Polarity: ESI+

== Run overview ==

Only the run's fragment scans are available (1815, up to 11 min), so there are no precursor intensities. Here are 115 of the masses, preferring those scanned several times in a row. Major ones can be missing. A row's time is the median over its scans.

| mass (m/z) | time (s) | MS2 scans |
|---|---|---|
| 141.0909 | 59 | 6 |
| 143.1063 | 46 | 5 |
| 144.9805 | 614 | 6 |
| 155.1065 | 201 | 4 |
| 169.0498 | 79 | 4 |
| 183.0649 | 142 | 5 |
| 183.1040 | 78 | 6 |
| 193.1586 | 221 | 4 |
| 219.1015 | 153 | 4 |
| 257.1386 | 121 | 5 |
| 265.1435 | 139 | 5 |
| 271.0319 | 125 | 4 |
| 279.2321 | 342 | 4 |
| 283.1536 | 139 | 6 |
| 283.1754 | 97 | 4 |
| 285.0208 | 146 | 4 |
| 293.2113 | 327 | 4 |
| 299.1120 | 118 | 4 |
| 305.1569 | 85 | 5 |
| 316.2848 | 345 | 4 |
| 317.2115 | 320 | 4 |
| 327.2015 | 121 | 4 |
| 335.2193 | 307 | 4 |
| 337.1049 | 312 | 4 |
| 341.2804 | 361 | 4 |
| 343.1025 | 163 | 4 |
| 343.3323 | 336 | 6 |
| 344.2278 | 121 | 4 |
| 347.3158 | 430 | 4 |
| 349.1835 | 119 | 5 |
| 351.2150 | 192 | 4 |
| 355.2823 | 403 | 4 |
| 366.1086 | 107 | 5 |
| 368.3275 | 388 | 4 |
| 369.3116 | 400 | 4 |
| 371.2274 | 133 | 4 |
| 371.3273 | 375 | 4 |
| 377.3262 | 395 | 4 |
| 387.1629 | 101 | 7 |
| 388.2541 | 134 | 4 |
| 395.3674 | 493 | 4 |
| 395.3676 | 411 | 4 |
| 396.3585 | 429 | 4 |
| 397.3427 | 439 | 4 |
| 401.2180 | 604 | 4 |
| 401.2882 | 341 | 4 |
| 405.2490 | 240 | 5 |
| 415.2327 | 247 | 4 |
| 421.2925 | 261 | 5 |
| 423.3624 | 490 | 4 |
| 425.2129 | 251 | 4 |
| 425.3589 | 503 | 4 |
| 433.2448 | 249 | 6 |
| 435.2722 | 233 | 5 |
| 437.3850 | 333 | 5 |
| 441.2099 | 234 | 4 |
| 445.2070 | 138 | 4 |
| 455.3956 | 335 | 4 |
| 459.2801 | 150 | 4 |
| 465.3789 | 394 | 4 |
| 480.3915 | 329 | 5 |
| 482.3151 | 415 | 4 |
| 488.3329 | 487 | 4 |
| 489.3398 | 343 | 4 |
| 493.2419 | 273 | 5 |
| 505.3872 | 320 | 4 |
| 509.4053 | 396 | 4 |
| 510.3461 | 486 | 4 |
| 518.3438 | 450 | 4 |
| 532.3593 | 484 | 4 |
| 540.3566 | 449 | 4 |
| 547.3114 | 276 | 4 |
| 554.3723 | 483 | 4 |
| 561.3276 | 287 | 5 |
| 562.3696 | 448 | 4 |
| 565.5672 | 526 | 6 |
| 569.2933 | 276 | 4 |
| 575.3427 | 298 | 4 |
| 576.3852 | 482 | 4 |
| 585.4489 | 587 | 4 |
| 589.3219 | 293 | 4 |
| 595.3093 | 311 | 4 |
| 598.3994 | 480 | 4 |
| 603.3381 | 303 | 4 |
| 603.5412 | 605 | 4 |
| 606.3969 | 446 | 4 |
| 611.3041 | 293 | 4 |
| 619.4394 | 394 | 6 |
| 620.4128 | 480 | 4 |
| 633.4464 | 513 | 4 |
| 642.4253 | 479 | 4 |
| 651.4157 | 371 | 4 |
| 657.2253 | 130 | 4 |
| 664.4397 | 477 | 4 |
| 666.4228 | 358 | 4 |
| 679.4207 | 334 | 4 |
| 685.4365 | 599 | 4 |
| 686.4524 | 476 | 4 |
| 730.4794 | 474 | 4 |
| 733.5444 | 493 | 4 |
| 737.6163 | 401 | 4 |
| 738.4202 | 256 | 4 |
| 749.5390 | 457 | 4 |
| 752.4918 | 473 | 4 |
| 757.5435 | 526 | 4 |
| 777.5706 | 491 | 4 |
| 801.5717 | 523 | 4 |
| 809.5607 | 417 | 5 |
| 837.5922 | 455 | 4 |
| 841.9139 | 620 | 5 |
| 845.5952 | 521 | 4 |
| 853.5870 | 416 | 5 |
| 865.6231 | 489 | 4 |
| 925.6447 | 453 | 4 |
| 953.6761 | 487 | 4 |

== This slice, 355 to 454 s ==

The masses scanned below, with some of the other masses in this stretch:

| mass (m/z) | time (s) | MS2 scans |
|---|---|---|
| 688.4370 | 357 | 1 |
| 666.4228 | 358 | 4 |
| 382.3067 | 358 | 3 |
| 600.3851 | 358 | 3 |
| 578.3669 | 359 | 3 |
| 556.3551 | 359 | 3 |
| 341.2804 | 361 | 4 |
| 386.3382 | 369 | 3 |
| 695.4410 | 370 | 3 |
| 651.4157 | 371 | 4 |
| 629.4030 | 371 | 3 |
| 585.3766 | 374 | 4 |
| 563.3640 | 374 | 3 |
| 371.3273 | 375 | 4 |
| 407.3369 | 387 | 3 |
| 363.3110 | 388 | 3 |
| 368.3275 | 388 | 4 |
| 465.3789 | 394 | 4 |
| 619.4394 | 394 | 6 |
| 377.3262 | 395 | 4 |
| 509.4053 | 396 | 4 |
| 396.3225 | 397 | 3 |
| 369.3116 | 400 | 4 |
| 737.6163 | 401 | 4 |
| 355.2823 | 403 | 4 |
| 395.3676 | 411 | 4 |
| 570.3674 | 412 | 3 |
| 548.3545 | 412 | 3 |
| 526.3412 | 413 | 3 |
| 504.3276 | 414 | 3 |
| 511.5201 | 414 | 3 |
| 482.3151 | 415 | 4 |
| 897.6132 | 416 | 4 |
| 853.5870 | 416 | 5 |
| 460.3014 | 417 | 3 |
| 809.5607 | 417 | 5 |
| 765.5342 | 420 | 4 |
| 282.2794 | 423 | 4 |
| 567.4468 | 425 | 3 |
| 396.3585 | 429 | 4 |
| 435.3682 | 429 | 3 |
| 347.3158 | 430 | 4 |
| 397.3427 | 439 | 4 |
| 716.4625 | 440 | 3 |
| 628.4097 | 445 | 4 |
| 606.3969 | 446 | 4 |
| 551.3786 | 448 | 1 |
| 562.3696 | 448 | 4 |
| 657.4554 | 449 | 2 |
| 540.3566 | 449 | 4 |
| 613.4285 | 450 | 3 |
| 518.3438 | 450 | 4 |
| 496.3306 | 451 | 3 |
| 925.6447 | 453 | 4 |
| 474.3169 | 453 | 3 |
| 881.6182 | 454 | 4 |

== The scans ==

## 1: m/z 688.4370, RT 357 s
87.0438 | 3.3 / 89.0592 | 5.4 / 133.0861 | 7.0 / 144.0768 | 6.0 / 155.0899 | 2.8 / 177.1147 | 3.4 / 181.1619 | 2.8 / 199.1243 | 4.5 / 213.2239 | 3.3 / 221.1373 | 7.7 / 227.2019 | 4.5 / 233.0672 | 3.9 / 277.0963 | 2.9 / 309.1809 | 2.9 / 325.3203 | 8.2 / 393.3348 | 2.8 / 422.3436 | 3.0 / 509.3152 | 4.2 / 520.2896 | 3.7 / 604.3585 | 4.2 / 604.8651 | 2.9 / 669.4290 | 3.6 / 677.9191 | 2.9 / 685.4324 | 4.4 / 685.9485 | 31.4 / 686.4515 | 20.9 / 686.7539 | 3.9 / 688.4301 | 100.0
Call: Small ions: 133.0861 C6H13O3+, 89.0592 C4H9O2+, 87.0438 C4H7O2+. Possible markers: 133.0861 (polyethylene glycol unit), 89.0592 (polyethylene glycol unit).

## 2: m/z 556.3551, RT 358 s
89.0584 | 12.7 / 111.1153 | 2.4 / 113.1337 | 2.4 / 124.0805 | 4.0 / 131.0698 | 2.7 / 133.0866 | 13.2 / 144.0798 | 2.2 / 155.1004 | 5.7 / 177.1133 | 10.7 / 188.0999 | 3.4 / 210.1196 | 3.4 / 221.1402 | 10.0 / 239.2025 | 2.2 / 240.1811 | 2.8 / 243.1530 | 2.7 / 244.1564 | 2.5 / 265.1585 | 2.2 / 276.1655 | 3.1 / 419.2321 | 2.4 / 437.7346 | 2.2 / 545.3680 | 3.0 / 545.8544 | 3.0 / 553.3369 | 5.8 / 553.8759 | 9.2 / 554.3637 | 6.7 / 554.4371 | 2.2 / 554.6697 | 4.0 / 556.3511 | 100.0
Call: Small ions: 144.0798 C10H10N+, 131.0698 C6H11O3+.

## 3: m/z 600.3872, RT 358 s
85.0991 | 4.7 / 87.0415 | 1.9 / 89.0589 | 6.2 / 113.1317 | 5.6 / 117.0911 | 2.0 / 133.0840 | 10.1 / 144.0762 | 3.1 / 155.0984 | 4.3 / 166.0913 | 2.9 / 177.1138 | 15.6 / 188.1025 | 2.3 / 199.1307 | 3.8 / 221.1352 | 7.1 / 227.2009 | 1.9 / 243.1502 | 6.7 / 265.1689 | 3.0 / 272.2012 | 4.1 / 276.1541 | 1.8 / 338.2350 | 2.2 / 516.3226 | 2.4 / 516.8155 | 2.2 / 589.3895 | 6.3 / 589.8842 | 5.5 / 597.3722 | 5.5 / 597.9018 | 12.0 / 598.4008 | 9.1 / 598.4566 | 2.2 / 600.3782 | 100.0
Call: Small ions: 144.0762 C5H10N3O2+, 117.0911 C6H13O2+, 113.1317 C8H17+, 89.0589 C4H9O2+. Possible markers: 89.0589 (polyethylene glycol unit).

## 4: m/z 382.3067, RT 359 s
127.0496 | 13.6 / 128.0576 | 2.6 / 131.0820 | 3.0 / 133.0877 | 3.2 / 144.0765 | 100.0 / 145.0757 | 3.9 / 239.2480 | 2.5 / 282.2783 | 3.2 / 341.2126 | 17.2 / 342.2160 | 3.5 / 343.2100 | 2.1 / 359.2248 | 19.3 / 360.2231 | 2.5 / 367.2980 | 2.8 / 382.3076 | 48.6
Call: Best ion formula, uncertain: C21H40N3O3+. A better scan would help confirm this.
Peak formulas, by exact mass: 127.0496: C5H7N2O2+ | 144.0765: C5H10N3O2+ | 382.3076: precursor

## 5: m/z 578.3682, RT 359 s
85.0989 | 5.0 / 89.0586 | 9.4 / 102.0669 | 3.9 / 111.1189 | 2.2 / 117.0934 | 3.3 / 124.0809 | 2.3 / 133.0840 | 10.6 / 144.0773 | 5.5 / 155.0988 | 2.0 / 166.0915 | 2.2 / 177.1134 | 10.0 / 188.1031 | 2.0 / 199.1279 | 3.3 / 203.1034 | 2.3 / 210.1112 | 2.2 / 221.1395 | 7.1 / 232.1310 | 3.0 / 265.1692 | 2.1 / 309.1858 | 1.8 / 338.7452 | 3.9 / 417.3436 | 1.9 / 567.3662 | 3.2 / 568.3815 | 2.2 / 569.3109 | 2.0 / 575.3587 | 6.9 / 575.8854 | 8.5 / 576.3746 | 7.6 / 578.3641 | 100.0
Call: Small ions: 89.0586 C4H9O2+. Possible markers: 89.0586 (polyethylene glycol unit).

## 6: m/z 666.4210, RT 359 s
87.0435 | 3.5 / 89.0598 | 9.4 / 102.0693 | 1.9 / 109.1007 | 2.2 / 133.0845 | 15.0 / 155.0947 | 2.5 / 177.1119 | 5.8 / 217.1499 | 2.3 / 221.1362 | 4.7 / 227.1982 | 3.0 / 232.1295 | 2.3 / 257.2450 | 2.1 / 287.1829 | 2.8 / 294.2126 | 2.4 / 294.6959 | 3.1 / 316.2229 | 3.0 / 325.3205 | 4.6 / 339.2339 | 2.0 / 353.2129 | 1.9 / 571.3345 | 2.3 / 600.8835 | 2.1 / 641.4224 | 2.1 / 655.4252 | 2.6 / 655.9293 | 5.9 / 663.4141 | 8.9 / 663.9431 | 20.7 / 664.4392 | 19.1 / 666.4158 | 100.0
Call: Small ions: 109.1007 C8H13+, 89.0598 C4H9O2+, 87.0435 C4H7O2+. Possible markers: 89.0598 (polyethylene glycol unit).

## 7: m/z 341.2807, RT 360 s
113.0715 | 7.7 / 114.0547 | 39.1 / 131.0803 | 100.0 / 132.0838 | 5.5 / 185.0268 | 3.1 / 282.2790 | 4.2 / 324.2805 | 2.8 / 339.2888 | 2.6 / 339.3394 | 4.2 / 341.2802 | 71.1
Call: Likely formula C19H36N2O3 ([M+H]+, ion C19H37N2O3+). A better scan would help confirm this.
Peak formulas, by exact mass: 113.0715: C5H9N2O+ | 114.0547: C5H8NO2+ | 131.0803: C5H11N2O2+ | 282.2790: C18H36NO+ loss of CHNO2 | 341.2802: precursor

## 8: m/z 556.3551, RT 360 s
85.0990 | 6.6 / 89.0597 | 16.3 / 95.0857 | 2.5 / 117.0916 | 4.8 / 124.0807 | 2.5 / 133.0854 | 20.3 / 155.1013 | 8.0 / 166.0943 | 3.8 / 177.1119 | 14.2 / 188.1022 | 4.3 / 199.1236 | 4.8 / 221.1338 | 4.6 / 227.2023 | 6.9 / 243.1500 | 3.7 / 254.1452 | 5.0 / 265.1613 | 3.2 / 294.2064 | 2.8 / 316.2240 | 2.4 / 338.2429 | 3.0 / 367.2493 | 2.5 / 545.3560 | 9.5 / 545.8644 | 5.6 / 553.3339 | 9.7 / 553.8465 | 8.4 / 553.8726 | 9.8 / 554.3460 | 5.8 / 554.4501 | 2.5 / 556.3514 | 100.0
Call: Small ions: 133.0854 C6H13O3+, 95.0857 C7H11+, 89.0597 C4H9O2+. Possible markers: 133.0854 (polyethylene glycol unit), 89.0597 (polyethylene glycol unit).

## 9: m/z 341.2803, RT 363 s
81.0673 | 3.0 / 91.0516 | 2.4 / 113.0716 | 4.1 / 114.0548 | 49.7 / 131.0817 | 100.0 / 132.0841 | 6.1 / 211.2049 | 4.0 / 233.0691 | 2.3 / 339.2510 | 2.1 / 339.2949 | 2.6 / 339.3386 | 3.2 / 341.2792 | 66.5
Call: Likely formula C19H36N2O3 ([M+H]+, ion C19H37N2O3+). A better scan would help confirm this.
Peak formulas, by exact mass: 114.0548: C5H8NO2+ | 131.0817: C5H11N2O2+ | 341.2792: precursor

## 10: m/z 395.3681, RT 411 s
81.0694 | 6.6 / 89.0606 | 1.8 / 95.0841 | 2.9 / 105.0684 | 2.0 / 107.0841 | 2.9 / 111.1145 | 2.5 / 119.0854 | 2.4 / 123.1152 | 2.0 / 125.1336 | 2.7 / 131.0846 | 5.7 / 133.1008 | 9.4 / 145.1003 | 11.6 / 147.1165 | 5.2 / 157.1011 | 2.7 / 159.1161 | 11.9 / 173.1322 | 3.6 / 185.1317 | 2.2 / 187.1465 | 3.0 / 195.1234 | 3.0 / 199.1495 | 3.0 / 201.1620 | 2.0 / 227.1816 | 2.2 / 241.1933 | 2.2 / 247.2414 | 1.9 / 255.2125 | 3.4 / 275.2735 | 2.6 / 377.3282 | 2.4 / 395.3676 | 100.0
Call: Best ion formula, uncertain: C29H47+. Class: Steroids and steroid derivatives.
Possible structures (probability): Ikshusterol, CCC(CCC(C)C1CCC2C3C(O)C=C4CC(O)CCC4(C)C3CCC12C)C(C)C as [M+H-2H2O]+ (19%) | Stigmast-4-ene-3,6-diol, CCC(CCC(C)C1CCC2C3CC(O)C4=CC(O)CCC4(C)C3CCC12C)C(C)C as [M+H-2H2O]+ (4%) | CCC(CCC(C)C1CCC2C3C=CC4=CC=CCC4(C)C3CCC12C)C(C)C as [M+H]+ (4%) | something else (73%)
Peak formulas, by exact mass: 81.0694: C6H9+ | 119.0854: C9H11+ | 131.0846: C10H11+ | 133.1008: C10H13+ | 145.1003: C11H13+ | 147.1165: C11H15+ | 157.1011: C12H13+ | 159.1161: C12H15+ | 173.1322: C13H17+ | 185.1317: C14H17+ | 187.1465: C14H19+ | 201.1620: C15H21+ loss of C14H26 | 241.1933: C18H25+ loss of C11H22 | 247.2414: C18H31+ loss of C11H16 | 275.2735: C20H35+ loss of C9H12 | 395.3676: precursor

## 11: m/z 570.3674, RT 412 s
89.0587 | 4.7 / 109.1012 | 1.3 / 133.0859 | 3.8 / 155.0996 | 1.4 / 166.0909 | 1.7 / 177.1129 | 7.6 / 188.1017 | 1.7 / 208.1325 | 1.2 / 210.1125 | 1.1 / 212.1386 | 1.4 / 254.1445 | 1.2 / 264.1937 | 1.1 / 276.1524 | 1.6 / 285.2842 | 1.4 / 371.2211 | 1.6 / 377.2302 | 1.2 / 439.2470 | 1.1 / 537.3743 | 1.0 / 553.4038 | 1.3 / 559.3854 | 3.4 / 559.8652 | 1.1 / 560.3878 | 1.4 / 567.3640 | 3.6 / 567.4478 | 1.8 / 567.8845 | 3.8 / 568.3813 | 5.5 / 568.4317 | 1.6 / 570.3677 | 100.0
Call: Small ions: 133.0859 C6H13O3+, 109.1012 C8H13+, 89.0587 C4H9O2+. Possible markers: 133.0859 (polyethylene glycol unit), 89.0587 (polyethylene glycol unit).

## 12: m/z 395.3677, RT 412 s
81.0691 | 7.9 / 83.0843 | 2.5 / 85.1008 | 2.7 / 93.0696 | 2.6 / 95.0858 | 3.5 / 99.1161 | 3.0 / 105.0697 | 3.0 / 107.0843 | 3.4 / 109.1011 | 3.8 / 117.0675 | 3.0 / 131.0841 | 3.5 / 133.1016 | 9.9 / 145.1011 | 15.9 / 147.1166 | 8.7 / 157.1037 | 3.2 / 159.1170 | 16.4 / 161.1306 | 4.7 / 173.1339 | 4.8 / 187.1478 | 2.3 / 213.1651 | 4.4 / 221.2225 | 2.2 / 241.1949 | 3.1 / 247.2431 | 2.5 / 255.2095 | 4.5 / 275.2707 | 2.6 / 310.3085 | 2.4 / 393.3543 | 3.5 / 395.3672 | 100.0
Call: Likely formula C29H50O2 ([M+H-2H2O]+, ion C29H47+).
Peak formulas, by exact mass: 81.0691: C6H9+ | 83.0843: C6H11+ | 85.1008: C6H13+ | 93.0696: C7H9+ | 95.0858: C7H11+ | 99.1161: C7H15+ | 105.0697: C8H9+ | 107.0843: C8H11+ | 109.1011: C8H13+ | 131.0841: C10H11+ | 133.1016: C10H13+ | 145.1011: C11H13+ | 147.1166: C11H15+ | 159.1170: C12H15+ | 187.1478: C14H19+ | 241.1949: C18H25+ loss of C11H22 | 255.2095: C19H27+ loss of C10H20 | 395.3672: precursor

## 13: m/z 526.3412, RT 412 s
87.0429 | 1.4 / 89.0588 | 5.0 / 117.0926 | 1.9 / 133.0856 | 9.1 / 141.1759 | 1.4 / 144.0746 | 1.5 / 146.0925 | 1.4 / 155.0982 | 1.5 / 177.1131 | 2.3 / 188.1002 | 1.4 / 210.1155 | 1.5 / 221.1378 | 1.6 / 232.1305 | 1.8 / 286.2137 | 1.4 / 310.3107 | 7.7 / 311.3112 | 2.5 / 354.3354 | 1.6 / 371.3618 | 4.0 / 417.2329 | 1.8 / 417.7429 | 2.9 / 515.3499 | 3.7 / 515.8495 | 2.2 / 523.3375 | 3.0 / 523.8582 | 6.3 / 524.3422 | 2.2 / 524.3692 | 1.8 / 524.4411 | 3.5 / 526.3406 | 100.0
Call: Small ions: 133.0856 C6H13O3+, 89.0588 C4H9O2+. Possible markers: 133.0856 (polyethylene glycol unit), 89.0588 (polyethylene glycol unit).

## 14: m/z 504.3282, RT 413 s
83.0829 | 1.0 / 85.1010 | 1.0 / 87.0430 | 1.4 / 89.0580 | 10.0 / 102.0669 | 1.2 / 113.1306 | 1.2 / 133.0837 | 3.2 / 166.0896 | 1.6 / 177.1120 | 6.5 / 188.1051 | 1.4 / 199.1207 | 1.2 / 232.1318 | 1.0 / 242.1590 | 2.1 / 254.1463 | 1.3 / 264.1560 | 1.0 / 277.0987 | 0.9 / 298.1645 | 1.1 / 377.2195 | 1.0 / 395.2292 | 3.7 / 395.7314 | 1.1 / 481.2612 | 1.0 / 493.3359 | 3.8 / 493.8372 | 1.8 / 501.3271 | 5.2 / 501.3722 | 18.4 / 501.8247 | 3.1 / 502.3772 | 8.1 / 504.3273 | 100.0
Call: Small ions: 87.0430 C4H7O2+, 85.1010 C6H13+.

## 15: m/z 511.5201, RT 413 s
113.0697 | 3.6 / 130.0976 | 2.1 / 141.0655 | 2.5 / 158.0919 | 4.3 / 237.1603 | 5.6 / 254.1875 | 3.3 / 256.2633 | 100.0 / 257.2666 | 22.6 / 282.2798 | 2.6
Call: Possibly a dimer of the ion at 256.2633. Formula candidates: C32H67N2O2+, score 0.57. The first would be C32H66N2O2 as [M+H]+.

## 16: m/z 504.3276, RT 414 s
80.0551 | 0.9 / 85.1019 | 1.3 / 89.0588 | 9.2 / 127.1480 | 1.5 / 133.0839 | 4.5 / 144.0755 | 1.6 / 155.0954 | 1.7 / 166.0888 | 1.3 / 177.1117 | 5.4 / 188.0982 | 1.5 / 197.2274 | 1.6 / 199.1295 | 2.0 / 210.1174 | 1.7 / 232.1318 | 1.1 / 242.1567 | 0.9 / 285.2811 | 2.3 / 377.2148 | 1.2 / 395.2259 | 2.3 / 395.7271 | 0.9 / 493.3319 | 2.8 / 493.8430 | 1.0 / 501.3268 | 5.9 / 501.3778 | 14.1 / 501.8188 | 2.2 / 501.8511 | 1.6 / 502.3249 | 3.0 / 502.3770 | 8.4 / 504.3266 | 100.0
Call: Small ions: 144.0755 C5H10N3O2+, 127.1480 C9H19+, 89.0588 C4H9O2+. Possible markers: 89.0588 (polyethylene glycol unit).

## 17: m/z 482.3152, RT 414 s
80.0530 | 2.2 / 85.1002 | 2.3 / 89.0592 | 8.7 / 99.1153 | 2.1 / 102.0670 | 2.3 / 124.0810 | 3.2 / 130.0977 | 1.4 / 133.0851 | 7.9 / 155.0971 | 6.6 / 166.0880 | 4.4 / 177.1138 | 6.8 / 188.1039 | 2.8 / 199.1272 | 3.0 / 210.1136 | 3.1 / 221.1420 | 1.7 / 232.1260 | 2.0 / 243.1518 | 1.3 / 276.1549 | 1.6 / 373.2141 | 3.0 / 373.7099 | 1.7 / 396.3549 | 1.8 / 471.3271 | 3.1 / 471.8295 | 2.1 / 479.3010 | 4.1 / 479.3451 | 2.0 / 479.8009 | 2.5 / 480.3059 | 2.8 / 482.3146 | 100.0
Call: Small ions: 89.0592 C4H9O2+, 85.1002 C6H13+. Possible markers: 89.0592 (polyethylene glycol unit).

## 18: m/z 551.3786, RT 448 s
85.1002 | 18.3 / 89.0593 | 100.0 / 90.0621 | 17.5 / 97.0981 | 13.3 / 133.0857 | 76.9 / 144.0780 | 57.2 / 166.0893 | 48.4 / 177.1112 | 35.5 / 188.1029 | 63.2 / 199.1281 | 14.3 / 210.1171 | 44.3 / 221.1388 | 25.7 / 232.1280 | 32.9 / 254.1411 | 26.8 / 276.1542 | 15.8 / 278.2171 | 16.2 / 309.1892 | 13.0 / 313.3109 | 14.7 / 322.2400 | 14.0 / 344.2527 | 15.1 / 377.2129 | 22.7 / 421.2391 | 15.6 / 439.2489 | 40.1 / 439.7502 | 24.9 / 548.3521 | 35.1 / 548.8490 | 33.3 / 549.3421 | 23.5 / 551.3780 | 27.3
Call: Small ions: 133.0857 C6H13O3+, 89.0593 C4H9O2+, 85.1002 C6H13+. Possible markers: 133.0857 (polyethylene glycol unit), 89.0593 (polyethylene glycol unit).

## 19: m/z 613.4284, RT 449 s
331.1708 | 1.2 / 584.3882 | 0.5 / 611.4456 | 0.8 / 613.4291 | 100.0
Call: Best ion formula, uncertain: C32H62NaO9+. A better scan would help confirm this.
Peak formulas, by exact mass: 331.1708: C14H28NaO7+ | 613.4291: precursor

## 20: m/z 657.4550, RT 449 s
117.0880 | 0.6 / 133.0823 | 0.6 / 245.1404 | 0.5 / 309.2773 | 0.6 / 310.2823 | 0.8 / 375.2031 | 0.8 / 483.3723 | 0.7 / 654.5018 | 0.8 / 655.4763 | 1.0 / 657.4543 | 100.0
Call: Best ion formula, uncertain: C34H66NaO10+. A better scan would help confirm this.

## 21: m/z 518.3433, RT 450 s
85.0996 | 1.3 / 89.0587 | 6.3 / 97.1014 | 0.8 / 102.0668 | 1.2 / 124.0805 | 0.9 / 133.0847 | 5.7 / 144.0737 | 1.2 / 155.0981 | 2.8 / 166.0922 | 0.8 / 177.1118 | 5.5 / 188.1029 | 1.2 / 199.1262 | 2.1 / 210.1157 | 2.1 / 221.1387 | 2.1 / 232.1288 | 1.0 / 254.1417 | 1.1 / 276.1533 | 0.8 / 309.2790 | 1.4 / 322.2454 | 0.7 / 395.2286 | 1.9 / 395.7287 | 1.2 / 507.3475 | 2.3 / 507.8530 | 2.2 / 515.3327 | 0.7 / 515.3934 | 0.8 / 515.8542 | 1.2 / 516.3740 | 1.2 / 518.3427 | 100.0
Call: Small ions: 97.1014 C7H13+, 89.0587 C4H9O2+. Possible markers: 89.0587 (polyethylene glycol unit).

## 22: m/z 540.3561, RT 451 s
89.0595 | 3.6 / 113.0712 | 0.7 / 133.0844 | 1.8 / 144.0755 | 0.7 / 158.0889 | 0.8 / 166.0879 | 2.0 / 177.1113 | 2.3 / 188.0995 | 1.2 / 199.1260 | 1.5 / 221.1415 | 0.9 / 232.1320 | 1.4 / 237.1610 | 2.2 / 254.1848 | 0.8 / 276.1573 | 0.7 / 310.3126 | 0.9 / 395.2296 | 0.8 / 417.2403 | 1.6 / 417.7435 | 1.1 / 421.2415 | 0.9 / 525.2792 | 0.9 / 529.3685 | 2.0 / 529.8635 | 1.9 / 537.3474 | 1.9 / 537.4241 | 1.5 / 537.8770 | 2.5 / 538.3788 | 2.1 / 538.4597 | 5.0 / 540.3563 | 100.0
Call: Small ions: 144.0755 C5H10N3O2+, 113.0712 C5H9N2O+, 89.0595 C4H9O2+. Possible markers: 89.0595 (polyethylene glycol unit).

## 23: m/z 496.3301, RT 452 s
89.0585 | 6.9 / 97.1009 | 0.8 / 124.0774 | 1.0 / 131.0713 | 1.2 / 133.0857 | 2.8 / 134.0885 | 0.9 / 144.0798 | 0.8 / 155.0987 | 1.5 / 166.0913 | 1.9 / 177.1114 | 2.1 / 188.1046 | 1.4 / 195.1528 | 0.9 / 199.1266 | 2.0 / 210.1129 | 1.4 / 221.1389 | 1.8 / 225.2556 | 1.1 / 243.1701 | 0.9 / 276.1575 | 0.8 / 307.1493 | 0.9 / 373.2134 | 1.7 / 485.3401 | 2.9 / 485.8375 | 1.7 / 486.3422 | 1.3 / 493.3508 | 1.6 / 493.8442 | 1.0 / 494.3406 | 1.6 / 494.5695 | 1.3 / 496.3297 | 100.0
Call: Small ions: 144.0798 C10H10N+, 133.0857 C6H13O3+, 97.1009 C7H13+. Possible markers: 133.0857 (polyethylene glycol unit).

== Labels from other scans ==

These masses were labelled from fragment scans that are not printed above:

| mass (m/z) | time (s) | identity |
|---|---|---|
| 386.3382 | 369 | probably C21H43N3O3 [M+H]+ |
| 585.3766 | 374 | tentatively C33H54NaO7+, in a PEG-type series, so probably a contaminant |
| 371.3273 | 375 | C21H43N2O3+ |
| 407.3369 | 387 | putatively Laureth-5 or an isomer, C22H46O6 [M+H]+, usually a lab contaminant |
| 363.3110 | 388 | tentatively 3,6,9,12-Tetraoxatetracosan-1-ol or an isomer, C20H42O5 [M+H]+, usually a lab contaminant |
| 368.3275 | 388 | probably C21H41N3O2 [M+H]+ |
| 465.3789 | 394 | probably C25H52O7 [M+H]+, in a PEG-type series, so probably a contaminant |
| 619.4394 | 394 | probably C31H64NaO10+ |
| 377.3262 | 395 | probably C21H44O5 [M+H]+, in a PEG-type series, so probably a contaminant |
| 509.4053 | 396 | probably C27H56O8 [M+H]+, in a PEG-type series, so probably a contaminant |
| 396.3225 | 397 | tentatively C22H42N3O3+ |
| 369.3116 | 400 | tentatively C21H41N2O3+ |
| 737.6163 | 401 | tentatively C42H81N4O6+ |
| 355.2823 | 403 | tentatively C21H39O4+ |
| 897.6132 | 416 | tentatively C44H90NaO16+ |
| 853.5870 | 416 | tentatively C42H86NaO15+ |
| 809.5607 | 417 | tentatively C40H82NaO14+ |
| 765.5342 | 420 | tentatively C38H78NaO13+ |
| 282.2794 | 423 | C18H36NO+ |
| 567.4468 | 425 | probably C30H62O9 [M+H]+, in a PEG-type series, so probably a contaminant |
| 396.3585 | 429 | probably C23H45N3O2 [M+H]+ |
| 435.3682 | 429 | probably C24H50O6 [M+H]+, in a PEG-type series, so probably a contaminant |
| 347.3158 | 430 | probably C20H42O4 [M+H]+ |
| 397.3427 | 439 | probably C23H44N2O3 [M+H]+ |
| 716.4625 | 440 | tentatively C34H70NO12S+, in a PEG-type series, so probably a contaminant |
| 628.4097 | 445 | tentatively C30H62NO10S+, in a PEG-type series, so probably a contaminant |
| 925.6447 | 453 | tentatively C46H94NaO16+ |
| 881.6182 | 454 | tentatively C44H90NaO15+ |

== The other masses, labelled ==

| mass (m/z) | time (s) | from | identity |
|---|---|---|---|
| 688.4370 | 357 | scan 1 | not assigned |
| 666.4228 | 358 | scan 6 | not assigned |
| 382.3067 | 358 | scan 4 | tentatively C21H40N3O3+ |
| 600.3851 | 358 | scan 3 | not assigned |
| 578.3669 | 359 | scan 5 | not assigned |
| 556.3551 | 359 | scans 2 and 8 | not assigned |
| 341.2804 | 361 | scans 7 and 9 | probably C19H36N2O3 [M+H]+ |
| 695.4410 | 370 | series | likely an ethoxylated polymer, one of a series with steps of C2H4O |
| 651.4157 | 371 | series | likely an ethoxylated polymer, one of a series with steps of C2H4O |
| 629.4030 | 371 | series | likely an ethoxylated polymer, one of a series with steps of C2H4O |
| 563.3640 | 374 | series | likely an ethoxylated polymer, one of a series with steps of C2H4O |
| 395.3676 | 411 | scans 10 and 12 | probably C29H50O2 [M+H-2H2O]+ |
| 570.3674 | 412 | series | likely an ethoxylated polymer, one of a series with steps of C2H4O |
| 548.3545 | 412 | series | likely an ethoxylated polymer, one of a series with steps of C2H4O |
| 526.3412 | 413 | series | likely an ethoxylated polymer, one of a series with steps of C2H4O |
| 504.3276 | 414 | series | likely an ethoxylated polymer, one of a series with steps of C2H4O |
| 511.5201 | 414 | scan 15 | not assigned |
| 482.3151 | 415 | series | likely an ethoxylated polymer, one of a series with steps of C2H4O |
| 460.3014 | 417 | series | likely an ethoxylated polymer, one of a series with steps of C2H4O |
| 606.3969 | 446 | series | likely an ethoxylated polymer, one of a series with steps of C2H4O |
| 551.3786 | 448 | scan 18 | not assigned |
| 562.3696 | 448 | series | likely an ethoxylated polymer, one of a series with steps of C2H4O |
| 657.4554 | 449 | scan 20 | tentatively C34H66NaO10+ |
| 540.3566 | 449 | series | likely an ethoxylated polymer, one of a series with steps of C2H4O |
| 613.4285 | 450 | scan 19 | tentatively C32H62NaO9+ |
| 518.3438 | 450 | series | likely an ethoxylated polymer, one of a series with steps of C2H4O |
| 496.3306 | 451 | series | likely an ethoxylated polymer, one of a series with steps of C2H4O |
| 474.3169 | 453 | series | likely an ethoxylated polymer, one of a series with steps of C2H4O |